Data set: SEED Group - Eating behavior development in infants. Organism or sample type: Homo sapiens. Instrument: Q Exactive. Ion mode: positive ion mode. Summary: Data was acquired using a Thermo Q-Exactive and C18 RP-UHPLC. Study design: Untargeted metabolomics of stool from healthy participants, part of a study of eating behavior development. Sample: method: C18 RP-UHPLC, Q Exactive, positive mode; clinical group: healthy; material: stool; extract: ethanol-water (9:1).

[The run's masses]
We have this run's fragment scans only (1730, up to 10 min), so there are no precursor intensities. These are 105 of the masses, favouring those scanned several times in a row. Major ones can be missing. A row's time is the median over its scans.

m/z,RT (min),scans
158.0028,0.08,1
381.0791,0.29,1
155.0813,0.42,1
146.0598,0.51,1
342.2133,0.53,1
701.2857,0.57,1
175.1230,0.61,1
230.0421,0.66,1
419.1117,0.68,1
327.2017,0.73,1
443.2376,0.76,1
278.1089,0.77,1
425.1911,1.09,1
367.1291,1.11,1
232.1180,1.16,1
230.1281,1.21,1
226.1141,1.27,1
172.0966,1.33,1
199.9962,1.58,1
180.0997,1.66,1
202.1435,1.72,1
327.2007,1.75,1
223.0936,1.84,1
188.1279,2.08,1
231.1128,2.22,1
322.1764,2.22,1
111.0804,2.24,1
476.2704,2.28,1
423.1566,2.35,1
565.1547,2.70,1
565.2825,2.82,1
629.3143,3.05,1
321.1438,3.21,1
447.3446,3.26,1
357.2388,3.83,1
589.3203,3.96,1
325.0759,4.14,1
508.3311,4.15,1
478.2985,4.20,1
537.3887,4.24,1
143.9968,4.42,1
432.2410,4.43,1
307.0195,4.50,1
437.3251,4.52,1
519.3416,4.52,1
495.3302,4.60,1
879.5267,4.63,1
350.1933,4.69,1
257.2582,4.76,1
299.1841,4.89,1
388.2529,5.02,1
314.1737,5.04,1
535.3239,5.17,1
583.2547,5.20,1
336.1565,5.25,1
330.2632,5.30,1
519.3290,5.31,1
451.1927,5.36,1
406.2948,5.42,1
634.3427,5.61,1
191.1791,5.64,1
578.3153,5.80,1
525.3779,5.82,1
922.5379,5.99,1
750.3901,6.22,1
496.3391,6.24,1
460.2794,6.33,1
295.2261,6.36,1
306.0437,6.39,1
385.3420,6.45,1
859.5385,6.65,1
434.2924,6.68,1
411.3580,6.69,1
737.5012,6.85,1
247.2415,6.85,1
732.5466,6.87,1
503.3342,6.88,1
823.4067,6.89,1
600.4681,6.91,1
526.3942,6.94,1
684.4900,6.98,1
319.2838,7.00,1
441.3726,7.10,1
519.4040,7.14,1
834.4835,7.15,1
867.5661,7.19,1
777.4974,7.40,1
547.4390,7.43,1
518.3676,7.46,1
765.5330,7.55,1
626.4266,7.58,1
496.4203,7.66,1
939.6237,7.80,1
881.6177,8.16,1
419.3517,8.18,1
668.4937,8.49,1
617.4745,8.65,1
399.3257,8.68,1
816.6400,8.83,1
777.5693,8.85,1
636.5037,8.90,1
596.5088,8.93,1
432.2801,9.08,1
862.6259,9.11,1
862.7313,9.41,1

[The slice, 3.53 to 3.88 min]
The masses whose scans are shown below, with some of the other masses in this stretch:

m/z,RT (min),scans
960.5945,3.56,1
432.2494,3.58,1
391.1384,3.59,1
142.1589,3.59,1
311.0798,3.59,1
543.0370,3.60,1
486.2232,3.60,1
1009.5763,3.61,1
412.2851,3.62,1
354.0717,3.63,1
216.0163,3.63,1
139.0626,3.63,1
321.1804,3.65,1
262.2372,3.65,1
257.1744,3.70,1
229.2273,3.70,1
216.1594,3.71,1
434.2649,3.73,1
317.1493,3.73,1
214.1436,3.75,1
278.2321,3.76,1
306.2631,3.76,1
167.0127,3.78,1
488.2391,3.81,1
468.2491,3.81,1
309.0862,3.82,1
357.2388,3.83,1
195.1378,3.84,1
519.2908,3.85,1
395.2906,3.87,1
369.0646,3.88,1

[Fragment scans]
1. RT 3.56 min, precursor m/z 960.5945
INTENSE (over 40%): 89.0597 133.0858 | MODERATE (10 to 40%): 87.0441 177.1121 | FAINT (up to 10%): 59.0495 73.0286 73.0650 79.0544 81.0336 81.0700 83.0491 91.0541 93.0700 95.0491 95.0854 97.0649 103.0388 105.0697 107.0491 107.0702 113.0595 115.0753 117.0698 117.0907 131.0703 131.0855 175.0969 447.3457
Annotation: Likely OCCOCCOCCOCCOCCOCCOCCOCCOCCOCCOCCOCCOCCOCCOCCOCCOCCOCCOCCOCCOCCO (C42H86O22, [M+NH4]+). This scan alone may not settle the call.
Peak assignments:
m/z 81.0336 C5H5O+
m/z 87.0441 C4H7O2+
m/z 89.0597 C4H9O2+
m/z 131.0703 C6H11O3+
m/z 177.1121 C8H17O4+
Ranked candidates for C42H86O22 [M+NH4]+:
OCCOCCOCCOCCOCCOCCOCCOCCOCCOCCOCCOCCOCCOCCOCCOCCOCCOCCOCCOCCOCCO, p=71%
other, p=29%

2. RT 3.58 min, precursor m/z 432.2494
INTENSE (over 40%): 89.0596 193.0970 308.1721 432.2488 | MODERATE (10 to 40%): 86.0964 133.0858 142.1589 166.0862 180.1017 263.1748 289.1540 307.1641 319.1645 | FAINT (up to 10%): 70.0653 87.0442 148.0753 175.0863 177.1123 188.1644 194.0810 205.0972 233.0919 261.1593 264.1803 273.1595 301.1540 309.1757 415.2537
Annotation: Tentative formulas, best first: C23H34N3O5+, score 0.61. Top candidate: [M+H]+ of C23H33N3O5. If C23H34N3O5+: fragments: 319.1645 C17H23N2O4+, 307.1641 C16H23N2O4+, 301.1540 C17H21N2O3+, 289.1540 C16H21N2O3+, 263.1748 C15H23N2O2+, 261.1593 C15H21N2O2+, 205.0972 C11H13N2O2+, 193.0970 C10H13N2O2+, 188.1644 C10H22NO2+, 180.1017 C10H14NO2+, 166.0862 C9H12NO2+, 148.0753 C9H10NO+, 142.1589 C9H20N+, 87.0442 C4H7O2+, 86.0964 C5H12N+, 70.0653 C4H8N+. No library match.

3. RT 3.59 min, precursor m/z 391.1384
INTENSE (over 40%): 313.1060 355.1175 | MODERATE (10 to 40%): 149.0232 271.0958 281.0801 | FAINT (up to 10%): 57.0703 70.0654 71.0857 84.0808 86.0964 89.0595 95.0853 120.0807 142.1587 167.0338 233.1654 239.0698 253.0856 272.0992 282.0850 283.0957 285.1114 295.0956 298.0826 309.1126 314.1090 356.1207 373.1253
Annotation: C20H23O8+; most likely C20H22O8 as [M+H]+. No structure assigned.
Peak assignments:
m/z 149.0232 C8H5O3+
m/z 253.0856 C16H13O3+
m/z 271.0958 C16H15O4+
m/z 281.0801 C17H13O4+
m/z 313.1060 C18H17O5+ (C2H6O3 lost)
m/z 355.1175 C20H19O6+ (2 H2O lost)

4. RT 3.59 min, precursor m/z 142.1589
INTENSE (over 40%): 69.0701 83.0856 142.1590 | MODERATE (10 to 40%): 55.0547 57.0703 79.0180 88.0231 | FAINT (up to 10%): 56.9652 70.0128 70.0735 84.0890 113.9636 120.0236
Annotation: The ion is C9H20N+.
Peak assignments:
m/z 55.0547 C4H7+ (C5H13N lost)
m/z 57.0703 C4H9+ (C5H11N lost)
m/z 69.0701 C5H9+ (C4H11N lost)
m/z 83.0856 C6H11+ (C3H9N lost)
m/z 142.1590 precursor

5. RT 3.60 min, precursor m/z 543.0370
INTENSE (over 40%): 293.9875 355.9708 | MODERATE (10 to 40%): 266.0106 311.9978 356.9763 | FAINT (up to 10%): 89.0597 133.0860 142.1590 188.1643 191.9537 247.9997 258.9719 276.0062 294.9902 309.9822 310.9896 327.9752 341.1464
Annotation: Likely inorganic or metal-containing ion.

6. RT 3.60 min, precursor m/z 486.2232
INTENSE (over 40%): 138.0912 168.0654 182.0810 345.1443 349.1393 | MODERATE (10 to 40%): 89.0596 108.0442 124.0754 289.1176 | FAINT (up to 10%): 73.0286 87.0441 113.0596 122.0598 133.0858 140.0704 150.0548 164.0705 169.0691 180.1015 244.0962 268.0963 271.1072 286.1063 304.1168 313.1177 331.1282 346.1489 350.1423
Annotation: Small ions: 168.0654 C8H10NO3+, 140.0704 C7H10NO2+, 138.0912 C8H12NO+, 108.0442 C6H6NO+, 89.0596 C4H9O2+, 87.0441 C4H7O2+. Commonly read as 89.0596 (polyethylene glycol unit), though other structures fit. Tentative formulas, best first: C25H32N3O7+, score 0.37. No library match.

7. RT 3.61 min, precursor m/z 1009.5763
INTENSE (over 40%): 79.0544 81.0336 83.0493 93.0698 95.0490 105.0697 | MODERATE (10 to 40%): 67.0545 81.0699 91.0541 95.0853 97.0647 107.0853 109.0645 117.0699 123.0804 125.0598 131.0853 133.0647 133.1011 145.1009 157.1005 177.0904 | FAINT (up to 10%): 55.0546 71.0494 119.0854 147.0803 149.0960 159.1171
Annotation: Tentatively OCCOCCOCCOCCOCCOCCOCCOCCOCCOCCOCCOCCOCCOCCOCCOCCOCCOCCOCCOCCOCCOCCO (C44H90O23, [M+Na]+). This ion alone may not settle the call.
Peak assignments:
m/z 55.0546 C4H7+
m/z 67.0545 C5H7+
m/z 71.0494 C4H7O+
m/z 79.0544 C6H7+
m/z 81.0336 C5H5O+
m/z 81.0699 C6H9+
m/z 83.0493 C5H7O+
m/z 91.0541 C7H7+
m/z 93.0698 C7H9+
m/z 95.0490 C6H7O+
m/z 95.0853 C7H11+
m/z 97.0647 C6H9O+
m/z 105.0697 C8H9+
m/z 107.0853 C8H11+
m/z 109.0645 C7H9O+
m/z 117.0699 C9H9+
m/z 119.0854 C9H11+
m/z 123.0804 C8H11O+
m/z 125.0598 C7H9O2+
m/z 131.0853 C10H11+
m/z 133.0647 C9H9O+
m/z 145.1009 C11H13+
m/z 147.0803 C10H11O+
m/z 149.0960 C10H13O+
m/z 157.1005 C12H13+
m/z 159.1171 C12H15+
m/z 177.0904 C11H13O2+

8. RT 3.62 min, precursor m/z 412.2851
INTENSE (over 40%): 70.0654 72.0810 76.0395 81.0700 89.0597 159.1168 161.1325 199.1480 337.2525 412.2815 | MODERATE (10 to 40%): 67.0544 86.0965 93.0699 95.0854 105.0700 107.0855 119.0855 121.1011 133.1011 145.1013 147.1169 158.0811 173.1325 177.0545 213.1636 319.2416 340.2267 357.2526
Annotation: C26H38NO3+; most likely C26H41NO5 as [M+H-2H2O]+. No structure assigned. Class: Steroids and steroid derivatives.
Peak assignments:
m/z 67.0544 C5H7+
m/z 70.0654 C4H8N+
m/z 72.0810 C4H10N+
m/z 76.0395 C2H6NO2+
m/z 81.0700 C6H9+
m/z 86.0965 C5H12N+
m/z 93.0699 C7H9+
m/z 95.0854 C7H11+
m/z 105.0700 C8H9+
m/z 107.0855 C8H11+
m/z 119.0855 C9H11+
m/z 145.1013 C11H13+
m/z 147.1169 C11H15+
m/z 158.0811 C7H12NO3+
m/z 159.1168 C12H15+
m/z 161.1325 C12H17+
m/z 173.1325 C13H17+
m/z 177.0545 C10H9O3+
m/z 199.1480 C15H19+
m/z 213.1636 C16H21+
m/z 319.2416 C24H31+ (C2H7NO3 lost)
m/z 337.2525 C24H33O+ (C2H5NO2 lost)
m/z 340.2267 C22H30NO2+ (C4H8O lost)
m/z 412.2815 precursor

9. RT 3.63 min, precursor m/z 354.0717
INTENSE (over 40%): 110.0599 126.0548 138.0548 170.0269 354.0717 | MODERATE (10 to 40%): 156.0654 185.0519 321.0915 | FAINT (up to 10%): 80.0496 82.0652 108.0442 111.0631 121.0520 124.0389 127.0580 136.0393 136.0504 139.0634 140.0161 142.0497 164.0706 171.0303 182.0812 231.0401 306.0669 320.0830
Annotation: [M+H]+, C15H13F2N3O3S, COc1c(CSc2nc3ccc(OC(F)F)cc3[nH]2)[nH]ccc1=O, 4'-O-Demethyl pantoprazole sulfide [level 2].
Peak assignments:
m/z 108.0442 C6H6NO+
m/z 110.0599 C6H8NO+
m/z 126.0548 C6H8NO2+
m/z 136.0393 C7H6NO2+
m/z 138.0548 C7H8NO2+
m/z 170.0269 C7H8NO2S+
m/z 185.0519 C8H7F2N2O+
m/z 231.0401 C9H9F2N2OS+
m/z 306.0669 C14H10F2N3O3+ (CH4S lost)
m/z 320.0830 C15H12F2N3O3+ (H2S lost)
m/z 321.0915 C15H13F2N3O3+•
m/z 354.0717 precursor

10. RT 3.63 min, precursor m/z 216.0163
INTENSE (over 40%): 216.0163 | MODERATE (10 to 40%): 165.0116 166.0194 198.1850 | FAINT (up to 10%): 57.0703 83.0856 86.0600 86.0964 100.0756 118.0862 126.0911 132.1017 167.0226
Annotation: No formula scored well. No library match.

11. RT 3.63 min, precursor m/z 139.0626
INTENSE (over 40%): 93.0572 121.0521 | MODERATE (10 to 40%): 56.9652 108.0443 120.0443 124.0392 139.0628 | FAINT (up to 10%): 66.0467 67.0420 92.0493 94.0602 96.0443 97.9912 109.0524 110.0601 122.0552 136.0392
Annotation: Losses from the precursor: H2O to 121.0521, CH2O2 to 93.0572. Small ions: 124.0392 C6H6NO2+, 108.0443 C6H6NO+. No formula scored well. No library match.

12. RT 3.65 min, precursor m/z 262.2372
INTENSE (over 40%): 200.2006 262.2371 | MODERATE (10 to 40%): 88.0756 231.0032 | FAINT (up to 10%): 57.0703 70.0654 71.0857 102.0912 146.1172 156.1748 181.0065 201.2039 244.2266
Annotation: Likely 2-[2-(2-hydroxyethoxy)ethyl-octylamino]ethanol, CCCCCCCCN(CCO)CCOCCO (C14H31NO3, [M+H]+). Class: Organonitrogen compounds.
Peak assignments:
m/z 70.0654 C4H8N+
m/z 88.0756 C4H10NO+
m/z 102.0912 C5H12NO+
m/z 200.2006 C12H26NO+ (C2H6O2 lost)
m/z 244.2266 C14H30NO2+ (H2O lost)
m/z 262.2371 precursor
Ranked candidates for C14H31NO3 [M+H]+:
2-[2-(2-hydroxyethoxy)ethyl-octylamino]ethanol, CCCCCCCCN(CCO)CCOCCO, p=70%
other, p=30%

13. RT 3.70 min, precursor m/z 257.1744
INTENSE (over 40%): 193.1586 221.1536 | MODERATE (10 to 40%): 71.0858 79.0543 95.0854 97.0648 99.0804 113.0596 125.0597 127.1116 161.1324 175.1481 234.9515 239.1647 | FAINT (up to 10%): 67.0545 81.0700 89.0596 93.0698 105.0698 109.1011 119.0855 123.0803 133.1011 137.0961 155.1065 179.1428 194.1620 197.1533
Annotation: The ion is C14H25O4+.
Peak assignments:
m/z 67.0545 C5H7+
m/z 71.0858 C5H11+
m/z 79.0543 C6H7+
m/z 81.0700 C6H9+
m/z 93.0698 C7H9+
m/z 95.0854 C7H11+
m/z 97.0648 C6H9O+
m/z 99.0804 C6H11O+
m/z 105.0698 C8H9+
m/z 109.1011 C8H13+
m/z 113.0596 C6H9O2+
m/z 119.0855 C9H11+
m/z 123.0803 C8H11O+
m/z 125.0597 C7H9O2+
m/z 127.1116 C8H15O+
m/z 137.0961 C9H13O+
m/z 155.1065 C9H15O2+
m/z 161.1324 C12H17+
m/z 175.1481 C13H19+
m/z 179.1428 C12H19O+ (C2H6O3 lost)
m/z 193.1586 C13H21O+ (CH2O2 + H2O lost)
m/z 197.1533 C12H21O2+ (C2H4O2 lost)
m/z 221.1536 C14H21O2+ (2 H2O lost)
m/z 239.1647 C14H23O3+ (H2O lost)

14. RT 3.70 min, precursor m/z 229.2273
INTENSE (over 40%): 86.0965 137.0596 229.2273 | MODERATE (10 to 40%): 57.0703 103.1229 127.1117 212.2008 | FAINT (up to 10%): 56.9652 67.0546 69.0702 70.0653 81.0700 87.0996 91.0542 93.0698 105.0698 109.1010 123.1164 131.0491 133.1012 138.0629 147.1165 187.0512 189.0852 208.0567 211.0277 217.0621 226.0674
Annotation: C13H29N2O+; most likely C13H28N2O as [M+H]+. No structure assigned.
Peak assignments:
m/z 57.0703 C4H9+
m/z 69.0702 C5H9+
m/z 70.0653 C4H8N+
m/z 86.0965 C5H12N+
m/z 103.1229 C5H15N2+
m/z 127.1117 C8H15O+
m/z 212.2008 C13H26NO+ (NH3 lost)
m/z 229.2273 precursor

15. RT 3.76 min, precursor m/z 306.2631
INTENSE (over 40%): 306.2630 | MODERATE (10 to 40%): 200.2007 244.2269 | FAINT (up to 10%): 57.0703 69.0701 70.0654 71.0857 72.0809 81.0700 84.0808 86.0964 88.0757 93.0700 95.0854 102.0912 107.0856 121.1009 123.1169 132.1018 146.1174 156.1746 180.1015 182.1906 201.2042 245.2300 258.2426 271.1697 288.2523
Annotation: Tentatively 2-[2-[2-(2-hydroxyethoxy)ethyl-octylamino]ethoxy]ethanol, CCCCCCCCN(CCOCCO)CCOCCO (C16H35NO4, [M+H]+).
Peak assignments:
m/z 57.0703 C4H9+
m/z 70.0654 C4H8N+
m/z 86.0964 C5H12N+
m/z 88.0757 C4H10NO+
m/z 102.0912 C5H12NO+
m/z 132.1018 C6H14NO2+
m/z 146.1174 C7H16NO2+
m/z 200.2007 C12H26NO+
m/z 244.2269 C14H30NO2+ (C2H6O2 lost)
m/z 288.2523 C16H34NO3+ (H2O lost)
m/z 306.2630 precursor
Ranked candidates for C16H35NO4 [M+H]+:
2-[2-[2-(2-hydroxyethoxy)ethyl-octylamino]ethoxy]ethanol, CCCCCCCCN(CCOCCO)CCOCCO, p=58%
other, p=42%

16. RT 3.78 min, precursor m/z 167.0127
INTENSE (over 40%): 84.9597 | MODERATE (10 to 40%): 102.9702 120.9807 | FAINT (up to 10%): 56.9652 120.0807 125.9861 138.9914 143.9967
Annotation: Likely inorganic or metal-containing ion.

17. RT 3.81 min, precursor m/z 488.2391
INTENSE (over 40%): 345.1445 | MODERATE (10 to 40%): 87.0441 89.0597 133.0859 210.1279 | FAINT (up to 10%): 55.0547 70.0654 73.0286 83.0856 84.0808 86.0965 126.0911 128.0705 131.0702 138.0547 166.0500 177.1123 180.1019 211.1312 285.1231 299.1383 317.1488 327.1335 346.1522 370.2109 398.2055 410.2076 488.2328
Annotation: Small ions: 128.0705 C6H10NO2+, 126.0911 C7H12NO+, 89.0597 C4H9O2+, 87.0441 C4H7O2+, 83.0856 C6H11+. Commonly read as 89.0597 (polyethylene glycol unit), though other structures fit. Tentative formulas, best first: C25H34N3O7+, score 0.38. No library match.

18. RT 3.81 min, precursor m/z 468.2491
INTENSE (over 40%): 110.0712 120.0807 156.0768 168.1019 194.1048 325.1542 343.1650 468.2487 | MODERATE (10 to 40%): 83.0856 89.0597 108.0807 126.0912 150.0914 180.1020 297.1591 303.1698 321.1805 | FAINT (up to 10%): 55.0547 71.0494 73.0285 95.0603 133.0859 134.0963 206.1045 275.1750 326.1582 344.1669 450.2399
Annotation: Tentative composition C26H34N3O5+.
Peak assignments:
m/z 55.0547 C4H7+
m/z 71.0494 C4H7O+
m/z 73.0285 C3H5O2+
m/z 83.0856 C6H11+
m/z 95.0603 C5H7N2+
m/z 108.0807 C7H10N+
m/z 110.0712 C5H8N3+
m/z 120.0807 C8H10N+
m/z 126.0912 C7H12NO+
m/z 134.0963 C9H12N+
m/z 150.0914 C9H12NO+
m/z 156.0768 C6H10N3O2+
m/z 168.1019 C9H14NO2+
m/z 180.1020 C10H14NO2+
m/z 194.1048 C10H14N2O2+•
m/z 275.1750 C16H23N2O2+
m/z 297.1591 C18H21N2O2+
m/z 303.1698 C17H23N2O3+
m/z 321.1805 C17H25N2O4+
m/z 325.1542 C19H21N2O3+
m/z 343.1650 C19H23N2O4+
m/z 450.2399 C26H32N3O4+ (H2O lost)
m/z 468.2487 precursor

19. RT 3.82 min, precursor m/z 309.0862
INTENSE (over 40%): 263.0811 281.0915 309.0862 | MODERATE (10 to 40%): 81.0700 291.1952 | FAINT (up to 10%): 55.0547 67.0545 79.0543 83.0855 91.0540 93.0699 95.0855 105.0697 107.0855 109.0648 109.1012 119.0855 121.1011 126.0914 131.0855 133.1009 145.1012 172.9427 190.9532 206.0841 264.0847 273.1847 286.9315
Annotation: C17H13N2O4+; most likely C17H12N2O4 as [M+H]+. No structure assigned.
Peak assignments:
m/z 67.0545 C5H7+
m/z 79.0543 C6H7+
m/z 91.0540 C7H7+
m/z 263.0811 C16H11N2O2+ (CH2O2 lost)
m/z 281.0915 C16H13N2O3+ (CO lost)
m/z 309.0862 precursor
Ranked candidates for C17H12N2O4 [M+H]+:
Flazin, O=C(O)c1cc2c([nH]c3ccccc32)c(-c2ccc(CO)o2)n1, p=47%
O=C(O)c1ccc2c(=O)n3c(c(O)c2n1)-c1ccccc1CC3, p=7%
other, p=46%

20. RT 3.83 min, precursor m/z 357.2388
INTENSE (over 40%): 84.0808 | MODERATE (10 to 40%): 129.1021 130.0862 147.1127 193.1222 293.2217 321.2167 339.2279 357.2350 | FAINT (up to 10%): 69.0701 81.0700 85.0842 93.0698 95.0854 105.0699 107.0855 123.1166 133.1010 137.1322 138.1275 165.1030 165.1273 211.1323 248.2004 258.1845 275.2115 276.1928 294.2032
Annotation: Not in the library, but it fragments like FA 12:2 amide of lysine offset by +31.9898 = +O2. Formula C18H32N2O5, [M+H]+. Likely change: two more oxygens. The formula is firmer than the structure.
Peak assignments:
m/z 69.0701 C5H9+
m/z 81.0700 C6H9+
m/z 84.0808 C5H10N+
m/z 93.0698 C7H9+
m/z 95.0854 C7H11+
m/z 105.0699 C8H9+
m/z 107.0855 C8H11+
m/z 123.1166 C9H15+
m/z 129.1021 C6H13N2O+
m/z 130.0862 C6H12NO2+
m/z 147.1127 C6H15N2O2+
m/z 193.1222 C12H17O2+
m/z 211.1323 C12H19O3+
m/z 321.2167 C18H29N2O3+ (2 H2O lost)
m/z 339.2279 C18H31N2O4+ (H2O lost)
m/z 357.2350 precursor

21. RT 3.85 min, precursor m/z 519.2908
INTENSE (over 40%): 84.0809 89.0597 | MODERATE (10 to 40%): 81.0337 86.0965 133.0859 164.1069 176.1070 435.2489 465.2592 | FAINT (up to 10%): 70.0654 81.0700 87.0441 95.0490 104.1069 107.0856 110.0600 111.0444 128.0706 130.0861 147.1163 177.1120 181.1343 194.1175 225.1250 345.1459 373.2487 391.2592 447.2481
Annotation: C24H43N2O10+; most likely C24H42N2O10 as [M+H]+. No structure assigned. Class: Carboxylic acids and derivatives.
Peak assignments:
m/z 70.0654 C4H8N+
m/z 81.0337 C5H5O+
m/z 81.0700 C6H9+
m/z 84.0809 C5H10N+
m/z 86.0965 C5H12N+
m/z 87.0441 C4H7O2+
m/z 89.0597 C4H9O2+
m/z 95.0490 C6H7O+
m/z 104.1069 C5H14NO+
m/z 107.0856 C8H11+
m/z 110.0600 C6H8NO+
m/z 111.0444 C6H7O2+
m/z 128.0706 C6H10NO2+
m/z 130.0861 C6H12NO2+
m/z 147.1163 C11H15+
m/z 164.1069 C10H14NO+
m/z 176.1070 C11H14NO+
m/z 181.1343 C10H17N2O+
m/z 194.1175 C11H16NO2+
m/z 373.2487 C22H33N2O3+
m/z 391.2592 C22H35N2O4+
m/z 435.2489 C23H35N2O6+
m/z 447.2481 C24H35N2O6+
m/z 465.2592 C24H37N2O7+ (3 H2O lost)

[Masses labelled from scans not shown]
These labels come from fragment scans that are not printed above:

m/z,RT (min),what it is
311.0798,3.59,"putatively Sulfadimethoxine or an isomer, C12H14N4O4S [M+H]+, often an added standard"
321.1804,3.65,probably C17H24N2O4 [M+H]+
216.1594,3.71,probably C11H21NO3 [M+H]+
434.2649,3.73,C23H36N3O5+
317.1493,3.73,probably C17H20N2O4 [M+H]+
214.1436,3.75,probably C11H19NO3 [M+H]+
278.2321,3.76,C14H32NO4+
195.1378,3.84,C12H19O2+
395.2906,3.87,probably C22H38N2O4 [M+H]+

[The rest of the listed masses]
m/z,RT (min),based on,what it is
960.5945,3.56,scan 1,"likely OCCOCCOCCOCCOCCOCCOCCOCCOCCOCCOCCOCCOCCOCCOCCOCCOCCOCCOCCOCCOCCO, C42H86O22 [M+NH4]+, usually a lab contaminant"
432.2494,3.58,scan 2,unlabelled
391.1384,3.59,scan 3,probably C20H22O8 [M+H]+
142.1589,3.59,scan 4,C9H20N+
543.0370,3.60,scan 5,probably an inorganic or metal-containing ion
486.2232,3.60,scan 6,unlabelled
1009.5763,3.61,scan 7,"tentatively OCCOCCOCCOCCOCCOCCOCCOCCOCCOCCOCCOCCOCCOCCOCCOCCOCCOCCOCCOCCOCCOCCO, C44H90O23 [M+Na]+, usually a lab contaminant"
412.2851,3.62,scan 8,probably C26H41NO5 [M+H-2H2O]+
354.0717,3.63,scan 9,"putatively 4'-O-Demethyl pantoprazole sulfide, C15H13F2N3O3S [M+H]+"
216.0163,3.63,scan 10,unlabelled
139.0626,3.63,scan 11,unlabelled
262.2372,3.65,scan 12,"likely 2-[2-(2-hydroxyethoxy)ethyl-octylamino]ethanol, C14H31NO3 [M+H]+, usually a lab contaminant"
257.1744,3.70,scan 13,C14H25O4+
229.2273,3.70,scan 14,probably C13H28N2O [M+H]+
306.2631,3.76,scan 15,"tentatively 2-[2-[2-(2-hydroxyethoxy)ethyl-octylamino]ethoxy]ethanol, C16H35NO4 [M+H]+, usually a lab contaminant"
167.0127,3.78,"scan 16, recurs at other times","probably an inorganic or metal-containing ion (perhaps background, or a peak's tail)"
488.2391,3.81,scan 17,unlabelled
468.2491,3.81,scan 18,tentatively C26H34N3O5+
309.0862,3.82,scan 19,probably C17H12N2O4 [M+H]+
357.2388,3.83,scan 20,probably C18H32N2O5 [M+H]+
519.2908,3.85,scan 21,probably C24H42N2O10 [M+H]+
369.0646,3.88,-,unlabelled